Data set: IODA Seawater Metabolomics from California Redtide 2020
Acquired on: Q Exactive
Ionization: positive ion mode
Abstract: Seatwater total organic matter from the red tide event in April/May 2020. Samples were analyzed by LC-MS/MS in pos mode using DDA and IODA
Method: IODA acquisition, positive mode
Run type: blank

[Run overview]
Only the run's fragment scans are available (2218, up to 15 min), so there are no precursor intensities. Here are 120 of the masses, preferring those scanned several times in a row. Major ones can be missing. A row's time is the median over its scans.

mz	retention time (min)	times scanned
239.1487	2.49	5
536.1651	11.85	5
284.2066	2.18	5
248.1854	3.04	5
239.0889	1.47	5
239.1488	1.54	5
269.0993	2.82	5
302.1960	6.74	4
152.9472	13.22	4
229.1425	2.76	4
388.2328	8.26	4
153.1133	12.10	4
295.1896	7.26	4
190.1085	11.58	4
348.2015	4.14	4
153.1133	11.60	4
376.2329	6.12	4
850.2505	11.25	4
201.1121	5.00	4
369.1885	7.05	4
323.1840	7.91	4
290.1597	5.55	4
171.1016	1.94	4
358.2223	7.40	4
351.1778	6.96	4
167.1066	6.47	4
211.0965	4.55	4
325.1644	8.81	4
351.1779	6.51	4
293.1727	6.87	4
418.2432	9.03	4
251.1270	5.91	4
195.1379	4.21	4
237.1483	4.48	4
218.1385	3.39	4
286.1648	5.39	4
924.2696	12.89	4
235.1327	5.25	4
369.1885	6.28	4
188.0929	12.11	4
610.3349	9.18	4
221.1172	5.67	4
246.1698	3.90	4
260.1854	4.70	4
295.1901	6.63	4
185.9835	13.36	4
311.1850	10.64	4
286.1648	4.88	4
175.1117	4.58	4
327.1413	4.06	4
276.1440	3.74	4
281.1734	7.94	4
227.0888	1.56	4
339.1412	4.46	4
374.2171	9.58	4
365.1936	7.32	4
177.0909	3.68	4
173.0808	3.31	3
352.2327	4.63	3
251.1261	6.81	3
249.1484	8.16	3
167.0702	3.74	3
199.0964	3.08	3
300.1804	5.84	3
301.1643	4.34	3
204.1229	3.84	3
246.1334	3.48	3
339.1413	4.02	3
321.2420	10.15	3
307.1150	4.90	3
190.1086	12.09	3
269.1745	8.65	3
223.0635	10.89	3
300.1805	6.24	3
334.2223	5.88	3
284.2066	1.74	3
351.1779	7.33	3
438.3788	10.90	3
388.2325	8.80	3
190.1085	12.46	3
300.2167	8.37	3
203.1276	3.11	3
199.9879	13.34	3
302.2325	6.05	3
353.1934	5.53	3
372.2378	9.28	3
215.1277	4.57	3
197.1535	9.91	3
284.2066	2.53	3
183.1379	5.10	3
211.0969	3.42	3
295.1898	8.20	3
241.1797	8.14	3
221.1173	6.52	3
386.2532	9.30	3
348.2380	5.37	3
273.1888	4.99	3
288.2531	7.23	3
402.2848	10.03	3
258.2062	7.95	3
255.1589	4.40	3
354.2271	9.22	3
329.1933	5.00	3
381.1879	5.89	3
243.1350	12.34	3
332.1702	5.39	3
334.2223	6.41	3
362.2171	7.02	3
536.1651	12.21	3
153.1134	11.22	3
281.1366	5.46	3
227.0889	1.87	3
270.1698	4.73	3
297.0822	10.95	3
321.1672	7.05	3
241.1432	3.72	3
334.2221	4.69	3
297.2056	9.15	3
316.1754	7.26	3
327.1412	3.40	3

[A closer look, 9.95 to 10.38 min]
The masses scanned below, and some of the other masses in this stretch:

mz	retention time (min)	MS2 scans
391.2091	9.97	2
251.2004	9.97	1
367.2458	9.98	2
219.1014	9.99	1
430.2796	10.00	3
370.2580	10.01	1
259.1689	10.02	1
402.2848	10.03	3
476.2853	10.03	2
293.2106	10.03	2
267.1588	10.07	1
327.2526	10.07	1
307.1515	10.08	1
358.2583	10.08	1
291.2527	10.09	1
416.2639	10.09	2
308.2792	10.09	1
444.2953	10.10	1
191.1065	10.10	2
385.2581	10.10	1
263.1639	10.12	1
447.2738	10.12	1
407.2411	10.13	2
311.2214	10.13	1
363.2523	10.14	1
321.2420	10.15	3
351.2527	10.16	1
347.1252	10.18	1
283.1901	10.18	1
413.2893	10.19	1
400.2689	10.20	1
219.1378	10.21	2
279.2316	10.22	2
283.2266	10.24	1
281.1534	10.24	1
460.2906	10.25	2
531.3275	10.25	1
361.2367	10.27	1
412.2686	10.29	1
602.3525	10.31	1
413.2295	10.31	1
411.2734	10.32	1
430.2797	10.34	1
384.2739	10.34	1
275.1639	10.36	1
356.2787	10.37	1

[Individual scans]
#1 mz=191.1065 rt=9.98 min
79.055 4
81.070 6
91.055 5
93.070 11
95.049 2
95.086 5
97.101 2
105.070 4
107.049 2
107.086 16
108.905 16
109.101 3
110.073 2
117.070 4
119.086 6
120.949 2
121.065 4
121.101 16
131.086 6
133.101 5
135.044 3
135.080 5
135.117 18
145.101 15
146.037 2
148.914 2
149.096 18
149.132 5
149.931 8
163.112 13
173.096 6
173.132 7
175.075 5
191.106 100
Ion formula C12H15O2+; adduct and structure open. Confidence 1.00.
Peaks: 79.055 C6H7+; 81.070 C6H9+; 91.055 C7H7+; 93.070 C7H9+; 95.049 C6H7O+; 95.086 C7H11+; 105.070 C8H9+; 107.049 C7H7O+; 107.086 C8H11+; 109.101 C8H13+; 117.070 C9H9+; 119.086 C9H11+; 121.065 C8H9O+; 131.086 C10H11+; 133.101 C10H13+; 135.044 C8H7O2+; 135.080 C9H11O+; 135.117 C10H15+; 145.101 C11H13+; 149.096 C10H13O+; 163.112 C11H15O+; 173.096 C12H13O+; 175.075 C11H11O2+; 191.106 precursor

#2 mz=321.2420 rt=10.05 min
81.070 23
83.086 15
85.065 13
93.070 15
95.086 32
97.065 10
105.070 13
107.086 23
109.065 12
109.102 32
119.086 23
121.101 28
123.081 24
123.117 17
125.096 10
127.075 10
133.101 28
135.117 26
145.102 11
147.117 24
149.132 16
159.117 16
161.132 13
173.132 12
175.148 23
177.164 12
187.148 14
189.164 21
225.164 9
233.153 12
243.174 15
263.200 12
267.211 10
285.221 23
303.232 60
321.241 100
Tentative: 6-Oxocativic acid (C20H32O3, [M+H]+), C1CC(C)(C)C2C(=O)C=C(C)C(CCC(C)CC(=O)O)C2(C)C1, or a close isomer. The spectrum does not separate it from CC1=C(CCC(C)CC(=O)O)C2(C)CCCC(C)(C)C2C(=O)C1.
Peaks: 81.070 C6H9+; 83.086 C6H11+; 93.070 C7H9+; 95.086 C7H11+; 97.065 C6H9O+; 105.070 C8H9+; 107.086 C8H11+; 109.065 C7H9O+; 109.102 C8H13+; 119.086 C9H11+; 123.117 C9H15+; 133.101 C10H13+; 135.117 C10H15+; 145.102 C11H13+; 147.117 C11H15+; 149.132 C11H17+; 159.117 C12H15+; 161.132 C12H17+; 173.132 C13H17+; 175.148 C13H19+; 187.148 C14H19+; 285.221 C20H29O+; 303.232 C20H31O2+; 321.241 precursor

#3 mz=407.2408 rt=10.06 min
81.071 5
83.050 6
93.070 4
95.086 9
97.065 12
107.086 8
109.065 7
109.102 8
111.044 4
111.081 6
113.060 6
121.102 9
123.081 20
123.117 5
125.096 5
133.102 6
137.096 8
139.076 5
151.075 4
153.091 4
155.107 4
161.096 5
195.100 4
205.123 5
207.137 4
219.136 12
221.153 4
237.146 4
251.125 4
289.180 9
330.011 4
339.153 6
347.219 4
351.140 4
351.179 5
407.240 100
Ion C21H36NaO6+, likely [M+Na]+ of C21H36O6; structure open. Confidence 0.80.
Peaks: 81.071 C6H9+; 83.050 C5H7O+; 93.070 C7H9+; 95.086 C7H11+; 97.065 C6H9O+; 107.086 C8H11+; 109.065 C7H9O+; 109.102 C8H13+; 111.044 C6H7O2+; 111.081 C7H11O+; 113.060 C6H9O2+; 123.117 C9H15+; 125.096 C8H13O+; 133.102 C10H13+; 151.075 C9H11O2+; 153.091 C9H13O2+; 155.107 C9H15O2+; 161.096 C11H13O+; 195.100 C9H16NaO3+; 205.123 C13H17O2+; 219.136 C12H20NaO2+; 221.153 C14H21O2+; 237.146 C12H22NaO3+; 251.125 C12H20NaO4+; 289.180 C18H25O3+; 347.219 C19H32NaO4+; 351.179 C17H28NaO6+; 407.240 precursor

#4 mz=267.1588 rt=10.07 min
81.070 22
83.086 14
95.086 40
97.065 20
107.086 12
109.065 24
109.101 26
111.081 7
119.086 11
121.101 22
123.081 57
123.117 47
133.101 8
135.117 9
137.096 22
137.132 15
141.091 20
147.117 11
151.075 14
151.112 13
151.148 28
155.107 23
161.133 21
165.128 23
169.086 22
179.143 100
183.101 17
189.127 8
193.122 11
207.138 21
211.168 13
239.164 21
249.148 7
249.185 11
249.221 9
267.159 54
Ion formula C15H23O4+; adduct and structure open. Confidence 1.00.
Peaks: 81.070 C6H9+; 83.086 C6H11+; 95.086 C7H11+; 97.065 C6H9O+; 107.086 C8H11+; 109.065 C7H9O+; 109.101 C8H13+; 111.081 C7H11O+; 119.086 C9H11+; 123.117 C9H15+; 133.101 C10H13+; 135.117 C10H15+; 137.132 C10H17+; 141.091 C8H13O2+; 147.117 C11H15+; 151.075 C9H11O2+; 151.112 C10H15O+; 151.148 C11H19+; 155.107 C9H15O2+; 161.133 C12H17+; 165.128 C11H17O+; 169.086 C9H13O3+; 179.143 C12H19O+; 183.101 C10H15O3+; 189.127 C13H17O+; 193.122 C12H17O2+; 207.138 C13H19O2+; 239.164 C14H23O3+; 249.148 C15H21O3+; 267.159 precursor

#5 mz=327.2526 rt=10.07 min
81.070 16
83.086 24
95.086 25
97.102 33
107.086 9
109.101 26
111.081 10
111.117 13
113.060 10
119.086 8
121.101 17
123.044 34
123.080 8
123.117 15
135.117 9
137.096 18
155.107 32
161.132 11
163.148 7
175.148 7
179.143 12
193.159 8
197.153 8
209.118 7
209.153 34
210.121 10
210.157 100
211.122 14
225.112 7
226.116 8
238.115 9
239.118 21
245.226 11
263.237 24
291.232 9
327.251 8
Ion C19H35O4+, likely [M+H]+ of C19H34O4; structure open. Confidence 0.87.
Peaks: 81.070 C6H9+; 83.086 C6H11+; 95.086 C7H11+; 97.102 C7H13+; 107.086 C8H11+; 109.101 C8H13+; 111.081 C7H11O+; 111.117 C8H15+; 113.060 C6H9O2+; 119.086 C9H11+; 123.044 C7H7O2+; 123.117 C9H15+; 135.117 C10H15+; 155.107 C9H15O2+; 161.132 C12H17+; 163.148 C12H19+; 175.148 C13H19+; 179.143 C12H19O+; 193.159 C13H21O+; 209.153 C13H21O2+; 245.226 C18H29+; 263.237 C18H31O+; 291.232 C19H31O2+; 327.251 precursor

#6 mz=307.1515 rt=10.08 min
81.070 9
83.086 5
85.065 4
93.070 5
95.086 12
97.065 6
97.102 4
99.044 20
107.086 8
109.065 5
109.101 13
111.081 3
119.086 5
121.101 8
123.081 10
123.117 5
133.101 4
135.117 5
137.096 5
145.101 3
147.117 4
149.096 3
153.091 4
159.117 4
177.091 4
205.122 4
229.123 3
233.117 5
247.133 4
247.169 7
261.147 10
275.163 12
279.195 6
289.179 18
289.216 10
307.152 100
Ion C15H24NaO5+, likely [M+Na]+ of C15H24O5; structure open. Confidence 0.93.
Structure candidates for C15H24O5 [M+Na]+, most likely first: 8% CCC1C(O)OC2OC3CCC4C(C)CCC1C24OO3; 5% Dihydroartemisinin, CC1CCC2C(C)C(O)OC3OC4(C)CCC1C32OO4; 5% CC1COC2OC3(C)CC(O)C4C(C)CCC1C24OO3; 82% none of these
Peaks: 81.070 C6H9+; 83.086 C6H11+; 85.065 C5H9O+; 93.070 C7H9+; 95.086 C7H11+; 97.065 C6H9O+; 97.102 C7H13+; 99.044 C5H7O2+; 107.086 C8H11+; 109.065 C7H9O+; 109.101 C8H13+; 111.081 C7H11O+; 119.086 C9H11+; 123.117 C9H15+; 133.101 C10H13+; 135.117 C10H15+; 145.101 C11H13+; 147.117 C11H15+; 149.096 C10H13O+; 153.091 C9H13O2+; 159.117 C12H15+; 177.091 C11H13O2+; 205.122 C13H17O2+; 229.123 C15H17O2+; 233.117 C14H17O3+; 247.133 C15H19O3+; 261.147 C14H22NaO3+; 307.152 precursor

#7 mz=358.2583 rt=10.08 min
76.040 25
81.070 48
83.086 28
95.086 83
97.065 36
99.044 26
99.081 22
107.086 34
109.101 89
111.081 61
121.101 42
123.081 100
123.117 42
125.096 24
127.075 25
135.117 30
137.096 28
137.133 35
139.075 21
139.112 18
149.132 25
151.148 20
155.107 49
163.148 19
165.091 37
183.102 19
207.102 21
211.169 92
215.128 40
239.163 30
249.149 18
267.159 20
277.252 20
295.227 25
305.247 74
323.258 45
Ion formula C19H36NO5+; adduct and structure open. Confidence 0.98.
Peaks: 81.070 C6H9+; 83.086 C6H11+; 95.086 C7H11+; 97.065 C6H9O+; 99.044 C5H7O2+; 99.081 C6H11O+; 107.086 C8H11+; 109.101 C8H13+; 111.081 C7H11O+; 123.117 C9H15+; 125.096 C8H13O+; 127.075 C7H11O2+; 135.117 C10H15+; 137.133 C10H17+; 139.112 C9H15O+; 149.132 C11H17+; 151.148 C11H19+; 155.107 C9H15O2+; 163.148 C12H19+; 165.091 C10H13O2+; 183.102 C10H15O3+; 211.169 C13H23O2+; 215.128 C11H19O4+; 295.227 C18H31O3+

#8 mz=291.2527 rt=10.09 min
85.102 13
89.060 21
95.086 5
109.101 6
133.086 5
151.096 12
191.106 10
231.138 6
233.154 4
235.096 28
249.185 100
Ion C16H35O4+, likely [M+H]+ of C16H34O4; structure open. Some main peaks are unassigned, so the spectrum may be mixed.

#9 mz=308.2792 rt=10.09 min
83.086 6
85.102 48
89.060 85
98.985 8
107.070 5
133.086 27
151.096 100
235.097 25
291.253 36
Comes out with scan 8, and together they fit one molecule, C16H34O4, as [M+H]+ there and [M+NH4]+ here. [M+NH4]+ of C16H34O4; a weak lead is 2-[2-(2-decoxyethoxy)ethoxy]ethanol, CCCCCCCCCCOCCOCCOCCO or something close to it. Confidence 0.55.
Peaks: 83.086 C6H11+; 85.102 C6H13+; 107.070 C4H11O3+; 151.096 C6H15O4+; 291.253 C16H35O4+

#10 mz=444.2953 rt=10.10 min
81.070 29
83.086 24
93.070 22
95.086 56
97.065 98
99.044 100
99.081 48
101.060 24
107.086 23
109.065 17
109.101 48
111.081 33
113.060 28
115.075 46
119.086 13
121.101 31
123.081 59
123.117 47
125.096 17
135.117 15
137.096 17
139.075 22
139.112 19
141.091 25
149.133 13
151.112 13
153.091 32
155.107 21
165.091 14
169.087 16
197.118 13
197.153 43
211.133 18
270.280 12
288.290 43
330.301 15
Tentative composition C23H42NO7+. Confidence 0.82.
Peaks: 81.070 C6H9+; 83.086 C6H11+; 93.070 C7H9+; 95.086 C7H11+; 97.065 C6H9O+; 99.044 C5H7O2+; 99.081 C6H11O+; 101.060 C5H9O2+; 107.086 C8H11+; 109.065 C7H9O+; 109.101 C8H13+; 111.081 C7H11O+; 113.060 C6H9O2+; 115.075 C6H11O2+; 119.086 C9H11+; 123.117 C9H15+; 125.096 C8H13O+; 135.117 C10H15+; 139.112 C9H15O+; 141.091 C8H13O2+; 149.133 C11H17+; 151.112 C10H15O+; 153.091 C9H13O2+; 155.107 C9H15O2+; 165.091 C10H13O2+; 169.087 C9H13O3+; 197.118 C11H17O3+; 197.153 C12H21O2+; 211.133 C12H19O3+; 270.280 C17H36NO+; 288.290 C17H38NO2+; 330.301 C19H40NO3+

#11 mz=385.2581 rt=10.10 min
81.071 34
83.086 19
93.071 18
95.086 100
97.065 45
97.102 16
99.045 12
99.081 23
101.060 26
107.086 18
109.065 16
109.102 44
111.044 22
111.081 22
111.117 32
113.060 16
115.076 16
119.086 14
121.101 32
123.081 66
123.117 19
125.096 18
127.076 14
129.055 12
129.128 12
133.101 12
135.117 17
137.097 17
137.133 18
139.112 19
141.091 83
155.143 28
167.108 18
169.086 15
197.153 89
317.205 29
Appears at about the same time as scan 3, and the two masses fit one molecule, C21H36O6, as [M+Na]+ there and [M+H]+ here. That would make the ion C21H37O6+.
Peaks: 81.071 C6H9+; 83.086 C6H11+; 93.071 C7H9+; 95.086 C7H11+; 97.065 C6H9O+; 97.102 C7H13+; 99.045 C5H7O2+; 99.081 C6H11O+; 101.060 C5H9O2+; 107.086 C8H11+; 109.065 C7H9O+; 109.102 C8H13+; 111.044 C6H7O2+; 111.081 C7H11O+; 111.117 C8H15+; 113.060 C6H9O2+; 115.076 C6H11O2+; 119.086 C9H11+; 123.117 C9H15+; 125.096 C8H13O+; 127.076 C7H11O2+; 129.055 C6H9O3+; 129.128 C8H17O+; 133.101 C10H13+; 135.117 C10H15+; 137.133 C10H17+; 139.112 C9H15O+; 141.091 C8H13O2+; 155.143 C10H19O+; 167.108 C10H15O2+; 169.086 C9H13O3+; 197.153 C12H21O2+

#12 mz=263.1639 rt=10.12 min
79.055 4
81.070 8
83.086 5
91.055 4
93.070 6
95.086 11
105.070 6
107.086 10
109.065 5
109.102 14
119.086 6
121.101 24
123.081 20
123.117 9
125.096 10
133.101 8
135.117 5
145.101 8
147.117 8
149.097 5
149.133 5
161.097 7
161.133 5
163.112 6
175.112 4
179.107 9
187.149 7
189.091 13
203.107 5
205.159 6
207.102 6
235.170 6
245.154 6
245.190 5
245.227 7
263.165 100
Ion formula C16H23O3+; adduct and structure open. Confidence 0.99.
Peaks: 79.055 C6H7+; 81.070 C6H9+; 83.086 C6H11+; 91.055 C7H7+; 93.070 C7H9+; 95.086 C7H11+; 105.070 C8H9+; 107.086 C8H11+; 109.065 C7H9O+; 109.102 C8H13+; 119.086 C9H11+; 123.117 C9H15+; 125.096 C8H13O+; 133.101 C10H13+; 135.117 C10H15+; 145.101 C11H13+; 147.117 C11H15+; 149.097 C10H13O+; 149.133 C11H17+; 161.097 C11H13O+; 161.133 C12H17+; 163.112 C11H15O+; 175.112 C12H15O+; 179.107 C11H15O2+; 187.149 C14H19+; 189.091 C12H13O2+; 203.107 C13H15O2+; 205.159 C14H21O+; 207.102 C12H15O3+; 235.170 C15H23O2+; 245.154 C16H21O2+; 263.165 precursor

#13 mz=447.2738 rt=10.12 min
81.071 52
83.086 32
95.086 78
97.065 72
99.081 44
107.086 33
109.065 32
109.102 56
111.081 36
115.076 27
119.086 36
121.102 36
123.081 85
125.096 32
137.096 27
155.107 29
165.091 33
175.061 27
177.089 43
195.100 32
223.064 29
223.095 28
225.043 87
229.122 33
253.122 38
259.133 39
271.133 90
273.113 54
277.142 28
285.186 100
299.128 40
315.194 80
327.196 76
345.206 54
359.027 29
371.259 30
Tentative composition C26H39O6+. Confidence 0.85.
Structure candidates for C26H38O6 [M+H]+, most likely first: 16% Hydrocortisone valerate, CCCCC(=O)OC1(C(=O)CO)CCC2C3CCC4=CC(=O)CCC4(C)C3C(O)CC21C; 6% CC(O)CC(=O)OC1(C(=O)CO)CCC2C3CC(C)C4=CC(=O)CCC4(C)C3CCC21C; 5% CC(C)C(=O)OCC(=O)C1(O)CCC2C3CC(C)C4=CC(=O)CCC4(C)C3C(O)CC21C; 3% CCOC1(CC)OCC(=O)C2(CCC3C4CCC5=CC(=O)CCC5(C)C4C(O)CC32C)O1; 70% none of these
Peaks: 81.071 C6H9+; 83.086 C6H11+; 95.086 C7H11+; 97.065 C6H9O+; 99.081 C6H11O+; 107.086 C8H11+; 109.065 C7H9O+; 109.102 C8H13+; 111.081 C7H11O+; 115.076 C6H11O2+; 119.086 C9H11+; 125.096 C8H13O+; 155.107 C9H15O2+; 165.091 C10H13O2+; 175.061 C7H11O5+; 229.122 C15H17O2+; 259.133 C16H19O3+; 271.133 C17H19O3+; 273.113 C16H17O4+; 285.186 C19H25O2+; 327.196 C21H27O3+; 345.206 C21H29O4+; 371.259 C24H35O3+

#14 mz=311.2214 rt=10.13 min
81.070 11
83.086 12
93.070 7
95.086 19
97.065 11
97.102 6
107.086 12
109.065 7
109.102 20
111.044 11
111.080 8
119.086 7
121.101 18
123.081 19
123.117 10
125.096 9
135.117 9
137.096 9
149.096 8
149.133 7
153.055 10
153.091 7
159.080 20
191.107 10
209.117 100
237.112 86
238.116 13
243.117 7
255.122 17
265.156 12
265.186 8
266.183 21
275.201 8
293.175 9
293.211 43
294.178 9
Ion formula C18H31O4+; adduct and structure open. Confidence 0.99.
Peaks: 81.070 C6H9+; 83.086 C6H11+; 93.070 C7H9+; 95.086 C7H11+; 97.065 C6H9O+; 97.102 C7H13+; 107.086 C8H11+; 109.065 C7H9O+; 109.102 C8H13+; 111.044 C6H7O2+; 111.080 C7H11O+; 119.086 C9H11+; 123.117 C9H15+; 125.096 C8H13O+; 135.117 C10H15+; 149.096 C10H13O+; 149.133 C11H17+; 153.055 C8H9O3+; 153.091 C9H13O2+; 159.080 C11H11O+; 209.117 C12H17O3+; 275.201 C18H27O2+; 293.211 C18H29O3+

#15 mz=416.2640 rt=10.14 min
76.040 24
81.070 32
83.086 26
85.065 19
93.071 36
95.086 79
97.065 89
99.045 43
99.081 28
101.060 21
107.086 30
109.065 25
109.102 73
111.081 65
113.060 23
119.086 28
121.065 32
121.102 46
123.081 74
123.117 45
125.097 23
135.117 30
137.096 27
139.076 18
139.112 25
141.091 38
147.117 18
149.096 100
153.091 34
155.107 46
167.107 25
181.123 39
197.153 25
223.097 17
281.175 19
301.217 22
Tentative composition C21H38NO7+. Confidence 0.72.
Peaks: 81.070 C6H9+; 83.086 C6H11+; 85.065 C5H9O+; 93.071 C7H9+; 95.086 C7H11+; 97.065 C6H9O+; 99.045 C5H7O2+; 99.081 C6H11O+; 101.060 C5H9O2+; 107.086 C8H11+; 109.065 C7H9O+; 109.102 C8H13+; 111.081 C7H11O+; 113.060 C6H9O2+; 119.086 C9H11+; 121.065 C8H9O+; 123.117 C9H15+; 125.097 C8H13O+; 135.117 C10H15+; 139.112 C9H15O+; 141.091 C8H13O2+; 147.117 C11H15+; 149.096 C10H13O+; 153.091 C9H13O2+; 155.107 C9H15O2+; 167.107 C10H15O2+; 181.123 C11H17O2+; 223.097 C12H15O4+; 281.175 C16H25O4+; 301.217 C20H29O2+

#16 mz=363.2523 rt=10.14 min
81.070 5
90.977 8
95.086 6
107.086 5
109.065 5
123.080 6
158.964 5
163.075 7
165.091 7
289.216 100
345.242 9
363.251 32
Ion formula C22H35O4+; adduct and structure open. Confidence 0.99.
Peaks: 81.070 C6H9+; 95.086 C7H11+; 107.086 C8H11+; 109.065 C7H9O+; 163.075 C10H11O2+; 165.091 C10H13O2+; 289.216 C19H29O2+; 345.242 C22H33O3+; 363.251 precursor

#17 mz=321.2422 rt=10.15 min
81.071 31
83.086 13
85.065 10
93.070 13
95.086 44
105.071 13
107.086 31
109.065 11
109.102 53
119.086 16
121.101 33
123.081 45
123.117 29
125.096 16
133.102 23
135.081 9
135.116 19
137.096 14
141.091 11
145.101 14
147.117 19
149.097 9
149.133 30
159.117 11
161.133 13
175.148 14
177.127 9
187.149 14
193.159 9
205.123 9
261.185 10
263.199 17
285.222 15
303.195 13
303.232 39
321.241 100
Formula C20H32O3, ion [M+H]+. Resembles 6-Oxocativic acid (O=C(O)CC(C)CCC1C(C)=CC(=O)C2C(C)(C)CCCC12C) but not peak for peak; possibly an isomer. Ambiguous: CC1=C(CCC(C)CC(=O)O)C2(C)CCCC(C)(C)C2C(=O)C1 fits too.
Peaks: 81.071 C6H9+; 83.086 C6H11+; 93.070 C7H9+; 95.086 C7H11+; 105.071 C8H9+; 107.086 C8H11+; 109.065 C7H9O+; 109.102 C8H13+; 119.086 C9H11+; 123.117 C9H15+; 133.102 C10H13+; 135.081 C9H11O+; 135.116 C10H15+; 145.101 C11H13+; 147.117 C11H15+; 149.097 C10H13O+; 149.133 C11H17+; 159.117 C12H15+; 161.133 C12H17+; 175.148 C13H19+; 177.127 C12H17O+; 187.149 C14H19+; 285.222 C20H29O+; 303.232 C20H31O2+; 321.241 precursor

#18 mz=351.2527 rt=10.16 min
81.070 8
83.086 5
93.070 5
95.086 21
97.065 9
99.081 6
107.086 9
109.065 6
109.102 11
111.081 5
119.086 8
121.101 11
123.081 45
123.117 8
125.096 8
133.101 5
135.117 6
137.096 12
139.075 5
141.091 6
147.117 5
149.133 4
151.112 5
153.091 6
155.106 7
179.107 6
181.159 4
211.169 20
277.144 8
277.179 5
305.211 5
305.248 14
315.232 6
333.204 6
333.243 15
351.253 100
Ion formula C21H35O4+; adduct and structure open. Confidence 1.00.
Peaks: 81.070 C6H9+; 83.086 C6H11+; 93.070 C7H9+; 95.086 C7H11+; 97.065 C6H9O+; 99.081 C6H11O+; 107.086 C8H11+; 109.065 C7H9O+; 109.102 C8H13+; 111.081 C7H11O+; 119.086 C9H11+; 123.117 C9H15+; 125.096 C8H13O+; 133.101 C10H13+; 135.117 C10H15+; 141.091 C8H13O2+; 147.117 C11H15+; 149.133 C11H17+; 151.112 C10H15O+; 153.091 C9H13O2+; 155.106 C9H15O2+; 179.107 C11H15O2+; 181.159 C12H21O+; 211.169 C13H23O2+; 305.211 C19H29O3+; 305.248 C20H33O2+; 315.232 C21H31O2+; 333.243 C21H33O3+; 351.253 precursor

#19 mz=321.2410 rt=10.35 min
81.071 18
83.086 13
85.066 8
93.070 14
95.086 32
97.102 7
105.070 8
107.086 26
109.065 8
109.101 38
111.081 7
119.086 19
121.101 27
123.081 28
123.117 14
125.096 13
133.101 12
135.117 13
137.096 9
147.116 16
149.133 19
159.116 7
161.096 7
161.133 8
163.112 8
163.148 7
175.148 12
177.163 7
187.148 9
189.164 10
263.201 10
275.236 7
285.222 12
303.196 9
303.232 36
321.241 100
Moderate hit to 6-Oxocativic acid, CC1=CC(=O)C2C(C)(C)CCCC2(C)C1CCC(C)CC(=O)O; C20H32O3 as [M+H]+. The formula is firmer than the structure. Ambiguous: CC1=C(CCC(C)CC(=O)O)C2(C)CCCC(C)(C)C2C(=O)C1 fits too.
Peaks: 81.071 C6H9+; 83.086 C6H11+; 93.070 C7H9+; 95.086 C7H11+; 105.070 C8H9+; 107.086 C8H11+; 109.065 C7H9O+; 109.101 C8H13+; 119.086 C9H11+; 123.117 C9H15+; 133.101 C10H13+; 135.117 C10H15+; 147.116 C11H15+; 149.133 C11H17+; 161.133 C12H17+; 163.112 C11H15O+; 175.148 C13H19+; 187.148 C14H19+; 275.236 C19H31O+; 285.222 C20H29O+; 303.232 C20H31O2+; 321.241 precursor

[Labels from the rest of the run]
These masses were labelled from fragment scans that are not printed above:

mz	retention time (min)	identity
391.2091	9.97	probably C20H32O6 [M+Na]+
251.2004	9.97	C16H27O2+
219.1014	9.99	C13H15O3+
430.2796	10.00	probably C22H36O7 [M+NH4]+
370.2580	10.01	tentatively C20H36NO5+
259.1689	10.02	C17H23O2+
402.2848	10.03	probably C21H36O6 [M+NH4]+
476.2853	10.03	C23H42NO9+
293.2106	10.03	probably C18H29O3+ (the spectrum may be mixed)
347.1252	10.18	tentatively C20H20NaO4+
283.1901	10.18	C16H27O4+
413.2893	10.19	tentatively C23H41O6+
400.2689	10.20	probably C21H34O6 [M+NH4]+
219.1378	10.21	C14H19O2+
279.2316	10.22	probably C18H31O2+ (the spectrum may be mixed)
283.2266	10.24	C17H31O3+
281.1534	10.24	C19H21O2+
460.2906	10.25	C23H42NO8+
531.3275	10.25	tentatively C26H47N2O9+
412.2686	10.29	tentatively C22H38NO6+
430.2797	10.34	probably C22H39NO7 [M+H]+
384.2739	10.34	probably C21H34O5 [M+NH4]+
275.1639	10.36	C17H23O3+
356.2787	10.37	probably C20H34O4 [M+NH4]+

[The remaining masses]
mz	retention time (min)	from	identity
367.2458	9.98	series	likely a PEG-type polymer or detergent, one of a series with steps of C2H4O
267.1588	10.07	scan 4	C15H23O4+
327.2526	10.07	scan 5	probably C19H34O4 [M+H]+
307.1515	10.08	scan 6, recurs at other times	probably C15H24O5 [M+Na]+ (perhaps background, or a peak's tail)
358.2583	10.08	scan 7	C19H36NO5+
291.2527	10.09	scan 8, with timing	probably [M+H]+ of the molecule that gives 308.2792 (tentatively 2-[2-(2-decoxyethoxy)ethoxy]ethanol or an isomer), usually a lab contaminant
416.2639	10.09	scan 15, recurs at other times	tentatively C21H38NO7+ (perhaps background, or a peak's tail)
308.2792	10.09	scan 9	tentatively 2-[2-(2-decoxyethoxy)ethoxy]ethanol or an isomer, C16H34O4 [M+NH4]+, usually a lab contaminant
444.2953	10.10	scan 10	tentatively C23H42NO7+
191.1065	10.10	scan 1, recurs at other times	C12H15O2+ (perhaps background, or a peak's tail)
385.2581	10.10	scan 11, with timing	probably [M+H]+ of the molecule that gives 407.2411 (C21H36O6)
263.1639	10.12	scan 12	C16H23O3+
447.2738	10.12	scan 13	tentatively C26H39O6+
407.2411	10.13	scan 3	probably C21H36O6 [M+Na]+
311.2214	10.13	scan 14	C18H31O4+
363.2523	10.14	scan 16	C22H35O4+
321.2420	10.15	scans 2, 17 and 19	tentatively 6-Oxocativic acid or an isomer, C20H32O3 [M+H]+
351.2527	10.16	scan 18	C21H35O4+
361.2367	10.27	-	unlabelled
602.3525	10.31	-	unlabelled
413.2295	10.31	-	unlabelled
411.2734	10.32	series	likely a PEG-type polymer or detergent, one of a series with steps of C2H4O

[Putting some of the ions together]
- At 10.09 min, 2 masses probably come from one molecule, tentatively 2-[2-(2-decoxyethoxy)ethoxy]ethanol or an isomer (C16H34O4), usually a lab contaminant: 308.2792 [M+NH4]+ and 291.2527 [M+H]+.
- At 10.13 min, 2 masses probably come from one molecule, C21H36O6: 407.2411 [M+Na]+ and 385.2581 [M+H]+.